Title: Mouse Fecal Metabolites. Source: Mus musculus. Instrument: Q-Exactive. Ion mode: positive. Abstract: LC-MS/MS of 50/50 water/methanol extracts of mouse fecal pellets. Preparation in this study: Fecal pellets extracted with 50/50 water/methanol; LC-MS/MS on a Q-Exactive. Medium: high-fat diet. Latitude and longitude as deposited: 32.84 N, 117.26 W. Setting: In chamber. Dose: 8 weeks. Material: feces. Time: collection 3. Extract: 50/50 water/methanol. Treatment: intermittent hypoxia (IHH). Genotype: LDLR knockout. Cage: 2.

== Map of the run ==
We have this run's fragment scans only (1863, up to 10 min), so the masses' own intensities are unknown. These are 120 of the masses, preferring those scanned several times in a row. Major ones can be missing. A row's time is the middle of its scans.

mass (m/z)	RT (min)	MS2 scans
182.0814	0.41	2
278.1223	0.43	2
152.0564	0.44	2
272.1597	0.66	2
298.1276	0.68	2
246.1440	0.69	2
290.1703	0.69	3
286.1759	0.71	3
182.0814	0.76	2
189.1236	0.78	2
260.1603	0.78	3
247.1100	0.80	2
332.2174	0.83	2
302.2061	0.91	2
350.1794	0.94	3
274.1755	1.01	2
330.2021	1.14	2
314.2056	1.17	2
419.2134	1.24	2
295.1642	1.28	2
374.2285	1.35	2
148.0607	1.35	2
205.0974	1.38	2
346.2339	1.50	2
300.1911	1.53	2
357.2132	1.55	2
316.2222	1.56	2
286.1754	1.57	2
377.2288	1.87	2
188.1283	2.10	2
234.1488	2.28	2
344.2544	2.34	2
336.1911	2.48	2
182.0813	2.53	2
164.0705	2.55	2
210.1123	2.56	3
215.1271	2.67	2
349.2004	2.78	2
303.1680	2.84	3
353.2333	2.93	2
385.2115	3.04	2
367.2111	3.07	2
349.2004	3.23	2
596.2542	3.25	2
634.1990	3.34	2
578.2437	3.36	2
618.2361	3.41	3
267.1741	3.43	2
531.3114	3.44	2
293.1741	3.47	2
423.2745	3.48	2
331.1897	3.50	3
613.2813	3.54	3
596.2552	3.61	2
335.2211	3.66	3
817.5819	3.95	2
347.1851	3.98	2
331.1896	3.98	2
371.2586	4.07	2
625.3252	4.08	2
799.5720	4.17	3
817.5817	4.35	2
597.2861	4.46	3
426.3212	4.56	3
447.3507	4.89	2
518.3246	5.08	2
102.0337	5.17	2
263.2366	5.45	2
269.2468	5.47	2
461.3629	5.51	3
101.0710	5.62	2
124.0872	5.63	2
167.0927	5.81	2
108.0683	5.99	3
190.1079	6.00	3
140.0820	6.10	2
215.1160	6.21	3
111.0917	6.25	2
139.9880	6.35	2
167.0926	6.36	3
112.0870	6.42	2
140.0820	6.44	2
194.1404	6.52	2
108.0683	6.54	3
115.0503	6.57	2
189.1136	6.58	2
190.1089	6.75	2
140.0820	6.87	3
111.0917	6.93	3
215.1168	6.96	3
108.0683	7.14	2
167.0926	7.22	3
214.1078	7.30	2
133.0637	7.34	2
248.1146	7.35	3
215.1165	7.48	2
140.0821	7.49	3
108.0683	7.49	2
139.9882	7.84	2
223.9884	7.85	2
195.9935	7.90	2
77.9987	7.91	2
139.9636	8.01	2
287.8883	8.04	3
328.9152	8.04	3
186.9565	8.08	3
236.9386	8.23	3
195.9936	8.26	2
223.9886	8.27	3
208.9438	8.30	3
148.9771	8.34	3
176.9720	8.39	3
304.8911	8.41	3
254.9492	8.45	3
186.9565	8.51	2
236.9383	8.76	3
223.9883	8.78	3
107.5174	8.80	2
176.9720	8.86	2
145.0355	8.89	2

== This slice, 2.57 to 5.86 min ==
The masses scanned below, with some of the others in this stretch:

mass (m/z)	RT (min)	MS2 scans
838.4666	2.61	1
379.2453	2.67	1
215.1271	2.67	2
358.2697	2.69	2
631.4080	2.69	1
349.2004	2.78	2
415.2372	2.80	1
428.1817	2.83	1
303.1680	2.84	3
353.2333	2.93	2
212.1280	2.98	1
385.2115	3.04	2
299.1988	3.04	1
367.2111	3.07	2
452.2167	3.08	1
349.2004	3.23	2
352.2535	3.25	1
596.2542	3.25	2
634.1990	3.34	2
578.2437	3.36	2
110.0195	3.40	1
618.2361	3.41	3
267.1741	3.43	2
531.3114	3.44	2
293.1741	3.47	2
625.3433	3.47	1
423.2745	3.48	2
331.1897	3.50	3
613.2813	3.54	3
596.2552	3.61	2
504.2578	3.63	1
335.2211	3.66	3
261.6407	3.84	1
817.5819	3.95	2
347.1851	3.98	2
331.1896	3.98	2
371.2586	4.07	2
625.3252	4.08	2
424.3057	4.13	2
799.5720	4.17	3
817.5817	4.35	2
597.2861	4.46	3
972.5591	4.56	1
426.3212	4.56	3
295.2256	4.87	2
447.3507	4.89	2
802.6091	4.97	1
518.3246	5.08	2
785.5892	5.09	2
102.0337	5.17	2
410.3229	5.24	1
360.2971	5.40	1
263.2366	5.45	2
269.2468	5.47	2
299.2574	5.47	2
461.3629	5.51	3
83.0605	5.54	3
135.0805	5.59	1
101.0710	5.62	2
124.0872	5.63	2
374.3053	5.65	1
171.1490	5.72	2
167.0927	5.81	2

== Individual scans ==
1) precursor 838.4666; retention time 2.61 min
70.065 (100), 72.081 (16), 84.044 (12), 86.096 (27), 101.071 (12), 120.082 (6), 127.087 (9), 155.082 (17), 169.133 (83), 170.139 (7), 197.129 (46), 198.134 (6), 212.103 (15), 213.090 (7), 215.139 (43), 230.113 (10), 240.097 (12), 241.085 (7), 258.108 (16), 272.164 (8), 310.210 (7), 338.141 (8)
Tentatively CC(C)CC(NC(=O)C(NC(=O)C1CCCN1C(=O)C(CCC(=O)O)NC(=O)C(N)CCC(N)=O)C(C)C)C(=O)NCC(=O)N1CCCC1C(=O)NC(C(=O)O)C(C)C or a related isomer (C38H63N9O12, [M+H]+). Estimated probability 0.52. Likely class: Polypeptides.
Candidates for C38H63N9O12 [M+H]+, with the chance of each:
  CC(C)CC(NC(=O)C(NC(=O)C1CCCN1C(=O)C(CCC(=O)O)NC(=O)C(N)CCC(N)=O)C(C)C)C(=O)NCC(=O)N1CCCC1C(=O)NC(C(=O)O)C(C)C: 0.34
  not listed: 0.66
Peak formulas, by exact mass:
  272.164 = C17H22NO2+
  241.085 = C15H13O3+
  240.097 = C10H14N3O4+
  215.139 = C10H19N2O3+
  212.103 = C9H14N3O3+
  197.129 = C10H17N2O2+
  169.133 = C9H17N2O+
  155.082 = C7H11N2O2+
  127.087 = C6H11N2O+
  101.071 = C4H9N2O+
  86.096 = C5H12N+
  84.044 = C4H6NO+
  72.081 = C4H10N+
  70.065 = C4H8N+

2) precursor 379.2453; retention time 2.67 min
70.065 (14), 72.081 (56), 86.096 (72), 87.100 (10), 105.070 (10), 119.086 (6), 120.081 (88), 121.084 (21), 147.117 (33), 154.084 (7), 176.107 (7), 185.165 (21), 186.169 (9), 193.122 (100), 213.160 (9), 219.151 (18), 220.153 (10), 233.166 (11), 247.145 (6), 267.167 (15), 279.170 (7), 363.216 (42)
Low-mass fragments fit 147.117 C11H15+, 120.081 C8H10N+, 119.086 C9H11+, 105.070 C8H9+, 86.096 C5H12N+, 72.081 C4H10N+, 70.065 C4H8N+.

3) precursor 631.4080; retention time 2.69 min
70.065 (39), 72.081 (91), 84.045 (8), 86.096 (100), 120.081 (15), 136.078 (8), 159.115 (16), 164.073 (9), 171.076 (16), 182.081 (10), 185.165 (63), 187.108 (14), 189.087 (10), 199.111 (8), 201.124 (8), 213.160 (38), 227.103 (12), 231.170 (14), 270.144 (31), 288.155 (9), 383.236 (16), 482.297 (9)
Tentatively CC(C)CC(N)C(=O)NC(C(=O)NC(C(=O)NC(C(=O)NC(CO)C(=O)NC(CC(C)C)C(=O)O)C(C)C)C(C)O)C(C)C or a related isomer (C29H54N6O9, [M+H]+). Estimated probability 0.51.
Peak formulas, by exact mass:
  482.297 = C23H40N5O6+ loss of C6H15NO3
  383.236 = C16H35N2O8+
  288.155 = C12H22N3O5+
  270.144 = C12H20N3O4+
  231.170 = C11H23N2O3+
  213.160 = C11H21N2O2+
  201.124 = C9H17N2O3+
  199.111 = C14H15O+
  187.108 = C8H15N2O3+
  185.165 = C10H21N2O+
  182.081 = C9H12NO3+
  171.076 = C7H11N2O3+
  120.081 = C8H10N+
  86.096 = C5H12N+
  84.045 = C4H6NO+
  72.081 = C4H10N+
  70.065 = C4H8N+

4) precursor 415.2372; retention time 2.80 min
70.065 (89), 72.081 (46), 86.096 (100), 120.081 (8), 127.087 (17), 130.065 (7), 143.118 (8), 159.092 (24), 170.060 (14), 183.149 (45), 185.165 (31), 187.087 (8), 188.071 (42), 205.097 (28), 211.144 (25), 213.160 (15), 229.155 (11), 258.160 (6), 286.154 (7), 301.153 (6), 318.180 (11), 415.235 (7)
Tentatively CCC(C)C(NC(=O)C1CCCN1)C(=O)NC(Cc1c[nH]c2ccccc12)C(=O)O or a related isomer (C22H30N4O4, [M+H]+). Estimated probability 0.52.
Candidates for C22H30N4O4 [M+H]+, with the chance of each:
  CCC(C)C(NC(=O)C1CCCN1)C(=O)NC(Cc1c[nH]c2ccccc12)C(=O)O: 0.35
  CC(C)CC(NC(=O)C1CCCN1)C(=O)NC(Cc1c[nH]c2ccccc12)C(=O)O: 0.14
  not listed: 0.51
Peak formulas, by exact mass:
  415.235 = C22H31N4O4+ precursor
  318.180 = C17H24N3O3+ loss of C5H7NO
  301.153 = C17H21N2O3+ loss of C5H10N2O
  286.154 = C16H20N3O2+ loss of C6H11NO2
  258.160 = C15H20N3O+ loss of C7H11NO3
  229.155 = C11H21N2O3+ loss of C11H10N2O
  213.160 = C11H21N2O2+
  211.144 = C11H19N2O2+
  205.097 = C11H13N2O2+
  188.071 = C11H10NO2+
  187.087 = C11H11N2O+
  185.165 = C10H21N2O+
  183.149 = C10H19N2O+
  170.060 = C11H8NO+
  159.092 = C10H11N2+
  143.118 = C7H15N2O+
  130.065 = C9H8N+
  127.087 = C6H11N2O+
  120.081 = C8H10N+
  86.096 = C5H12N+
  72.081 = C4H10N+
  70.065 = C4H8N+

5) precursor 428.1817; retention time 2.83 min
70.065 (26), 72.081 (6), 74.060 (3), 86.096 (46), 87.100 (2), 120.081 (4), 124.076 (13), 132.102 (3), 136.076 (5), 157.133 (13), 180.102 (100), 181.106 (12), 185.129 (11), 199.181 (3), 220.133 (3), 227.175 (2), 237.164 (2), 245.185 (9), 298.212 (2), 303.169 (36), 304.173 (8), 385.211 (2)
C22H26N3O6+; most likely C22H25N3O6 as [M+H]+. No structure assigned. This scan alone may not settle the call. Estimated probability 0.74.
Peak formulas, by exact mass:
  303.169 = C17H23N2O3+ loss of C5H3NO3
  185.129 = C9H17N2O2+
  180.102 = C10H14NO2+
  157.133 = C8H17N2O+
  136.076 = C8H10NO+
  124.076 = C7H10NO+
  120.081 = C8H10N+
  86.096 = C5H12N+
  72.081 = C4H10N+
  70.065 = C4H8N+

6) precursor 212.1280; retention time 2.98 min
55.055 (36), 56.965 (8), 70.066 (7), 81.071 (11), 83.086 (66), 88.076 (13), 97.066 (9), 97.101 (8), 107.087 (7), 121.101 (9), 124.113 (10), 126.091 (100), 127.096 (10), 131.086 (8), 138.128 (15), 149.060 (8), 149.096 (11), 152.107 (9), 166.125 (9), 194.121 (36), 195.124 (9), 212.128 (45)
C11H18NO3+; most likely C11H17NO3 as [M+H]+. No structure assigned. Estimated probability 0.84.
Peak formulas, by exact mass:
  212.128 = C11H18NO3+ precursor
  152.107 = C9H14NO+ loss of C2H4O2
  149.096 = C10H13O+ loss of CH5NO2
  149.060 = C9H9O2+
  138.128 = C9H16N+ loss of C2H2O3
  131.086 = C10H11+
  126.091 = C7H12NO+ loss of C4H6O2
  124.113 = C8H14N+ loss of C3H4O3
  121.101 = C9H13+ loss of C2H5NO3
  107.087 = C8H11+ loss of C3H7NO3
  97.101 = C7H13+ loss of C4H5NO3
  97.066 = C6H9O+ loss of C5H9NO2
  88.076 = C4H10NO+ loss of C7H8O2
  83.086 = C6H11+ loss of C5H7NO3
  81.071 = C6H9+ loss of C5H9NO3
  70.066 = C4H8N+ loss of C7H10O3
  55.055 = C4H7+ loss of C7H11NO3

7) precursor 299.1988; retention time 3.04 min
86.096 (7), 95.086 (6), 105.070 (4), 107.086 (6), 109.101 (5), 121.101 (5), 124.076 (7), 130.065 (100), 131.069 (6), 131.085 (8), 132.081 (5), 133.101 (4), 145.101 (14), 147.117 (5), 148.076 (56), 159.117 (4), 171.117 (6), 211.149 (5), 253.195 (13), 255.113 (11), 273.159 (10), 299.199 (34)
Ion formula probably C20H27O2+. Some main peaks are unassigned, so the spectrum may be mixed.

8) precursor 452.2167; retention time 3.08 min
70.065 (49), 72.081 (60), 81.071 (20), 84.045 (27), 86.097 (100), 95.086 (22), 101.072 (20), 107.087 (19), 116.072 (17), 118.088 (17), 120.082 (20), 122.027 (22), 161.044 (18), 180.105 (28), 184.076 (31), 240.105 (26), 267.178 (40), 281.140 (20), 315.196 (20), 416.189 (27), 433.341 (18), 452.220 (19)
Low-mass fragments fit 101.072 C4H9N2O+, 95.086 C7H11+, 86.097 C5H12N+, 84.045 C4H6NO+, 81.071 C6H9+, 72.081 C4H10N+, 70.065 C4H8N+.

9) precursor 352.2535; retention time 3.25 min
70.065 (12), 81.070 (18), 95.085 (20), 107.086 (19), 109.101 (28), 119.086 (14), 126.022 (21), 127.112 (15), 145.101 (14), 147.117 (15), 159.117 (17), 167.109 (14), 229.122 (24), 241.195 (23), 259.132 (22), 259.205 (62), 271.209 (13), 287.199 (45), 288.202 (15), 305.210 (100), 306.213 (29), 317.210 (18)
Low-mass fragments fit 159.117 C12H15+, 147.117 C11H15+, 145.101 C11H13+, 119.086 C9H11+, 109.101 C8H13+, 107.086 C8H11+, 95.085 C7H11+, 81.070 C6H9+, 70.065 C4H8N+.

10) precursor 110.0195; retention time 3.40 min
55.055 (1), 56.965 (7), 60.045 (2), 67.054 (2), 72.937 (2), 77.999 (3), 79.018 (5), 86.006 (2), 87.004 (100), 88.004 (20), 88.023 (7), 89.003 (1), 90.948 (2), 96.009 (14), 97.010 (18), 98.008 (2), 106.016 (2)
Reads as inorganic or metal-containing ion. This scan alone may not settle the call. Estimated probability 0.88.

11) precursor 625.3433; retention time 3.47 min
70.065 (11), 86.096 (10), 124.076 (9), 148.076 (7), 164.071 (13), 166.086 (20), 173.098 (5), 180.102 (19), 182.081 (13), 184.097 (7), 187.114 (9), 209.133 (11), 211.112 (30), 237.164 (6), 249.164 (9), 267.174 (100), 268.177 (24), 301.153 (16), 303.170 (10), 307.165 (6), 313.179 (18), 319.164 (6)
Low-mass fragments fit 86.096 C5H12N+, 70.065 C4H8N+.

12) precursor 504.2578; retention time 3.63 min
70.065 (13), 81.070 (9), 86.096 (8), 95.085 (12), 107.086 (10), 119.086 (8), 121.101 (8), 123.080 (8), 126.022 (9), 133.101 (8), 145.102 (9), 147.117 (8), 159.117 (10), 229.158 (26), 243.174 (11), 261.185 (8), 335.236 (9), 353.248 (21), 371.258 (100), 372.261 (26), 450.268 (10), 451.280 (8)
The ion is C24H42NO8S+.

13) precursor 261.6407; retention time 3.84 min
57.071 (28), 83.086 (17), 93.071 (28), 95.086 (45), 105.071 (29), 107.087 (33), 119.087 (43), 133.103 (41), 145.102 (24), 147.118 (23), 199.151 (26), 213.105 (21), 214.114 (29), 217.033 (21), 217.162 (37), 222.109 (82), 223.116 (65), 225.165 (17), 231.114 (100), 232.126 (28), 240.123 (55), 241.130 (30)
Low-mass fragments fit 57.071 C4H9+.

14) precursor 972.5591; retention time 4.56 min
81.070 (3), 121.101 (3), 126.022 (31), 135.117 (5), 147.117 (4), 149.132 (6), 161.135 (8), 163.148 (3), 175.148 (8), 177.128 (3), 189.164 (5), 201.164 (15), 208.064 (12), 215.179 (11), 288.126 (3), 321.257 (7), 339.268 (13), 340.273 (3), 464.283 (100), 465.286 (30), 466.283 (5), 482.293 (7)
Low-mass fragments fit 149.132 C11H17+, 135.117 C10H15+.

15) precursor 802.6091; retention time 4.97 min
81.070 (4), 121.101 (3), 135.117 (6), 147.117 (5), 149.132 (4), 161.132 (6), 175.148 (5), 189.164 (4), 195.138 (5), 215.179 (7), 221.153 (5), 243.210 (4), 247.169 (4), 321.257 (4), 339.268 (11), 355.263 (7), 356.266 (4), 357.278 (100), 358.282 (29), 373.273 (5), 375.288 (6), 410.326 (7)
Low-mass fragments fit 161.132 C12H17+, 135.117 C10H15+.

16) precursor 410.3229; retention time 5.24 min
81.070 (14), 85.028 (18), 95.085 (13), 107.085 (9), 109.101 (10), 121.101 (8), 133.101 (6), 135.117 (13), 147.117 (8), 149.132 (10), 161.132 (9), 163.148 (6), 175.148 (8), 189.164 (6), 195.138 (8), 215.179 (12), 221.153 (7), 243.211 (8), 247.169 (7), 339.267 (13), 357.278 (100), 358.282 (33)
Likely Deoxycholic acid, CC(CCC(=O)O)C1CCC2C3CCC4CC(O)CCC4(C)C3CC(O)C12C or a close isomer (C24H40O4, [M+NH4]+). Estimated probability 0.84. Likely class: Steroids and steroid derivatives.
Candidates for C24H40O4 [M+NH4]+, with the chance of each:
  Deoxycholic acid, CC(CCC(=O)O)C1CCC2C3CCC4CC(O)CCC4(C)C3CC(O)C12C: 0.41
  Hyodeoxycholic acid, CC(CCC(=O)O)C1CCC2C3CC(O)C4CC(O)CCC4(C)C3CCC12C: 0.08
  ChenoDeoxyCholic acid, CC(CCC(=O)O)C1CCC2C3C(O)CC4CC(O)CCC4(C)C3CCC12C: 0.08
  CC(CCC(=O)O)C1CCC2C3CCC4CC(O)CCC4(C)C3C(O)CC12C: 0.04
  11beta,12beta-Dihydroxy-5beta-cholan-24-oic Acid, CC(CCC(=O)O)C1CCC2C3CCC4CCCCC4(C)C3C(O)C(O)C12C: 0.04
  not listed: 0.35
Peak formulas, by exact mass:
  357.278 = C24H37O2+ loss of 2 H2O + NH3
  339.267 = C24H35O+
  221.153 = C14H21O2+ loss of C10H23NO2
  215.179 = C16H23+
  195.138 = C12H19O2+
  189.164 = C14H21+
  175.148 = C13H19+
  163.148 = C12H19+
  161.132 = C12H17+
  149.132 = C11H17+
  147.117 = C11H15+
  135.117 = C10H15+
  133.101 = C10H13+
  121.101 = C9H13+
  109.101 = C8H13+
  107.085 = C8H11+
  95.085 = C7H11+
  85.028 = C4H5O2+
  81.070 = C6H9+

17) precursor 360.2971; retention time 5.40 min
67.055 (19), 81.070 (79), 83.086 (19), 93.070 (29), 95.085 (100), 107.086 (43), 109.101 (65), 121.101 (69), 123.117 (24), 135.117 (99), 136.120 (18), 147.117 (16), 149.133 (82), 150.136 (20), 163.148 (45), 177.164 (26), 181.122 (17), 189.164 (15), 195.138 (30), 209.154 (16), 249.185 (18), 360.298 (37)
[M+H-H2O]+ of C24H40O3; best candidate, uncertain: Lithocholic acid, CC(CCC(=O)O)C1CCC2C3CCC4CC(O)CCC4(C)C3CCC12C. Estimated probability 0.54. Likely class: Steroids and steroid derivatives. What was isolated is the M+1 isotope of that ion.

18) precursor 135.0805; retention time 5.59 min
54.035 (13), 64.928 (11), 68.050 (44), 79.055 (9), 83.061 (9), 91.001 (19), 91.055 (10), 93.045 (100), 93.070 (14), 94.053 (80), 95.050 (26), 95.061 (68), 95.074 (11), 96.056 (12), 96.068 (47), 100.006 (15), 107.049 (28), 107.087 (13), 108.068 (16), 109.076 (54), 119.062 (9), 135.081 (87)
The ion is C9H11O+. This scan alone may not settle the call. Some main peaks are unassigned, so the spectrum may be mixed.

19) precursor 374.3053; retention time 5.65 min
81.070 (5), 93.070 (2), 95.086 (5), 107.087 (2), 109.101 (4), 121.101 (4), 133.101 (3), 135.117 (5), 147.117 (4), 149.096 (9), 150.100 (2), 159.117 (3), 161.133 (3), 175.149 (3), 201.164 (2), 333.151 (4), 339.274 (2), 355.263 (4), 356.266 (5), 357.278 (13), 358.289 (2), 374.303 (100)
Ion formula probably C24H40NO2+. This scan alone may not settle the call. Estimated probability 0.68.
Peak formulas, by exact mass:
  374.303 = C24H40NO2+ precursor
  358.289 = C24H38O2+•
  357.278 = C24H37O2+ loss of NH3
  201.164 = C15H21+ loss of C9H19NO2
  175.149 = C13H19+ loss of C11H21NO2
  161.133 = C12H17+
  159.117 = C12H15+
  149.096 = C10H13O+
  147.117 = C11H15+
  135.117 = C10H15+
  133.101 = C10H13+
  121.101 = C9H13+
  109.101 = C8H13+
  107.087 = C8H11+
  95.086 = C7H11+
  93.070 = C7H9+
  81.070 = C6H9+

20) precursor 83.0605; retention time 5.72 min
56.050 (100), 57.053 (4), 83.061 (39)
C4H7N2+; most likely C4H6N2 as [M+H]+. No structure assigned. Estimated probability 0.95.
Candidates for C4H6N2 [M+H]+, with the chance of each:
  Fomepizole, Cc1cn[nH]c1: 0.39
  4-methylimidazole, Cc1cnc[nH]1: 0.09
  not listed: 0.52
Peak formulas, by exact mass:
  83.061 = C4H7N2+ precursor
  56.050 = C3H6N+ loss of HCN

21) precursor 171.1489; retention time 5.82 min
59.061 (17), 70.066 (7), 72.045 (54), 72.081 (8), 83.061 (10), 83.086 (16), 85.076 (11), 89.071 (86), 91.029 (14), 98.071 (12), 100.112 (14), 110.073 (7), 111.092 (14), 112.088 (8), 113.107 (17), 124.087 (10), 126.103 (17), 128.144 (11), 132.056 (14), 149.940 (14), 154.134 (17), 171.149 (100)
C9H19N2O+; most likely C9H18N2O as [M+H]+. No structure assigned. Estimated probability 0.88.
Peak formulas, by exact mass:
  171.149 = C9H19N2O+ precursor
  128.144 = C8H18N+ loss of HNCO
  113.107 = C6H13N2+ loss of C3H6O
  111.092 = C6H11N2+ loss of C3H8O
  100.112 = C6H14N+ loss of C3H5NO
  89.071 = C3H9N2O+ loss of C6H10
  85.076 = C4H9N2+ loss of C5H10O
  83.086 = C6H11+ loss of C3H8N2O
  83.061 = C4H7N2+ loss of C5H12O
  72.081 = C4H10N+ loss of C5H9NO
  72.045 = C3H6NO+ loss of C6H13N
  70.066 = C4H8N+ loss of C5H11NO
  59.061 = C2H7N2+ loss of C7H12O

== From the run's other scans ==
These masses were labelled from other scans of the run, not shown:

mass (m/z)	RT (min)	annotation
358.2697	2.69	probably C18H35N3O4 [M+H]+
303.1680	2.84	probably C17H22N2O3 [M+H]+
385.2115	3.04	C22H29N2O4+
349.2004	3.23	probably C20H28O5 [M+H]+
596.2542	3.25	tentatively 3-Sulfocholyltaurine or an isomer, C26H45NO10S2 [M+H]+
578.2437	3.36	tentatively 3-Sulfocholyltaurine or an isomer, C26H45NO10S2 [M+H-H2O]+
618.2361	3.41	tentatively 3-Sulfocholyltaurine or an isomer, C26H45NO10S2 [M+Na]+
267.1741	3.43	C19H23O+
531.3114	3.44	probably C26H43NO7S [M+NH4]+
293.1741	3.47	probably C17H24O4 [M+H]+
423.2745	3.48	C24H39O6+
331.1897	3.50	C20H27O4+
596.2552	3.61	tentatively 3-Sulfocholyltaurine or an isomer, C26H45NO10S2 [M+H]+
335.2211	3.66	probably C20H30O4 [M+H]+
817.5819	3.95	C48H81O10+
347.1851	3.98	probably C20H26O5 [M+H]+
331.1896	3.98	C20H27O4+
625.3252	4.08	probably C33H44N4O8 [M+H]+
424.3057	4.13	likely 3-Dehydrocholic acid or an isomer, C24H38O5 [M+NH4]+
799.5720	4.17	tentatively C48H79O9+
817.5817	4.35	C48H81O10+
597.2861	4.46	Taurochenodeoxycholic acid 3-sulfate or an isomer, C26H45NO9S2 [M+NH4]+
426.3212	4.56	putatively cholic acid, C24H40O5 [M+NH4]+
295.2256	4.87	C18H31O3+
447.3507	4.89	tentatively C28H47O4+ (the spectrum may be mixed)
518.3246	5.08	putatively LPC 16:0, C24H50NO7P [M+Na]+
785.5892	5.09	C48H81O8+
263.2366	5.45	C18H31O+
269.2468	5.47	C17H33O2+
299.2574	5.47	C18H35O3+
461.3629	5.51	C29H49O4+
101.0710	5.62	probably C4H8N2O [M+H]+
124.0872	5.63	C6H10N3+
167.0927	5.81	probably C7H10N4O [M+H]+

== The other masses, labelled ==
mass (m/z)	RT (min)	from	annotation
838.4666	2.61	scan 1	tentatively CC(C)CC(NC(=O)C(NC(=O)C1CCCN1C(=O)C(CCC(=O)O)NC(=O)C(N)CCC(N)=O)C(C)C)C(=O)NCC(=O)N1CCCC1C(=O)NC(C(=O)O)C(C)C or an isomer, C38H63N9O12 [M+H]+
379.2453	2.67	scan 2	unlabelled
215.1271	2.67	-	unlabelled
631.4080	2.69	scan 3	tentatively CC(C)CC(N)C(=O)NC(C(=O)NC(C(=O)NC(C(=O)NC(CO)C(=O)NC(CC(C)C)C(=O)O)C(C)C)C(C)O)C(C)C or an isomer, C29H54N6O9 [M+H]+
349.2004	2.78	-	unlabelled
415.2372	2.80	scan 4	tentatively CCC(C)C(NC(=O)C1CCCN1)C(=O)NC(Cc1c[nH]c2ccccc12)C(=O)O or an isomer, C22H30N4O4 [M+H]+
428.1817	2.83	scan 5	probably C22H25N3O6 [M+H]+
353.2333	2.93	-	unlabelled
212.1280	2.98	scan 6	probably C11H17NO3 [M+H]+
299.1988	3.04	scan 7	tentatively C20H27O2+ (the spectrum may be mixed)
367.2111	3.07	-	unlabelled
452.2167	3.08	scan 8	unlabelled
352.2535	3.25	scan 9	unlabelled
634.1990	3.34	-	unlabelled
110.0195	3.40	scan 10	probably an inorganic or metal-containing ion
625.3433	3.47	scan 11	unlabelled
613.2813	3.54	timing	probably [M+NH4]+ of the molecule that gives 596.2552 (tentatively 3-Sulfocholyltaurine or an isomer)
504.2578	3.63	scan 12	probably C24H42NO8S+
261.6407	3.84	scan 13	unlabelled
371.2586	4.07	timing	probably [M+H-2H2O]+ of the molecule that gives 424.3057 (likely 3-Dehydrocholic acid or an isomer)
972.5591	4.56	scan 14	unlabelled
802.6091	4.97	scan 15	unlabelled
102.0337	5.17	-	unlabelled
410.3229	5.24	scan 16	likely Deoxycholic acid or an isomer, C24H40O4 [M+NH4]+
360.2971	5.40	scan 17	perhaps an isotope peak of C24H39O2+
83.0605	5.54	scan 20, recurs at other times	probably C4H6N2 [M+H]+ (perhaps background, or a peak's tail)
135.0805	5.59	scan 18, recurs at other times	probably C9H11O+ (the spectrum may be mixed) (perhaps background, or a peak's tail)
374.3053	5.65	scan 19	tentatively C24H40NO2+
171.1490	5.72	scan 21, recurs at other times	probably C9H18N2O [M+H]+ (perhaps background, or a peak's tail)

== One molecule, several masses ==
- At 3.61 min, 2 masses probably come from one molecule, tentatively 3-Sulfocholyltaurine or an isomer (C26H45NO10S2): 596.2552 [M+H]+ and 613.2813 [M+NH4]+.
- At 4.13 min, 2 masses probably come from one molecule, likely 3-Dehydrocholic acid or an isomer (C24H38O5): 424.3057 [M+NH4]+ and 371.2586 [M+H-2H2O]+.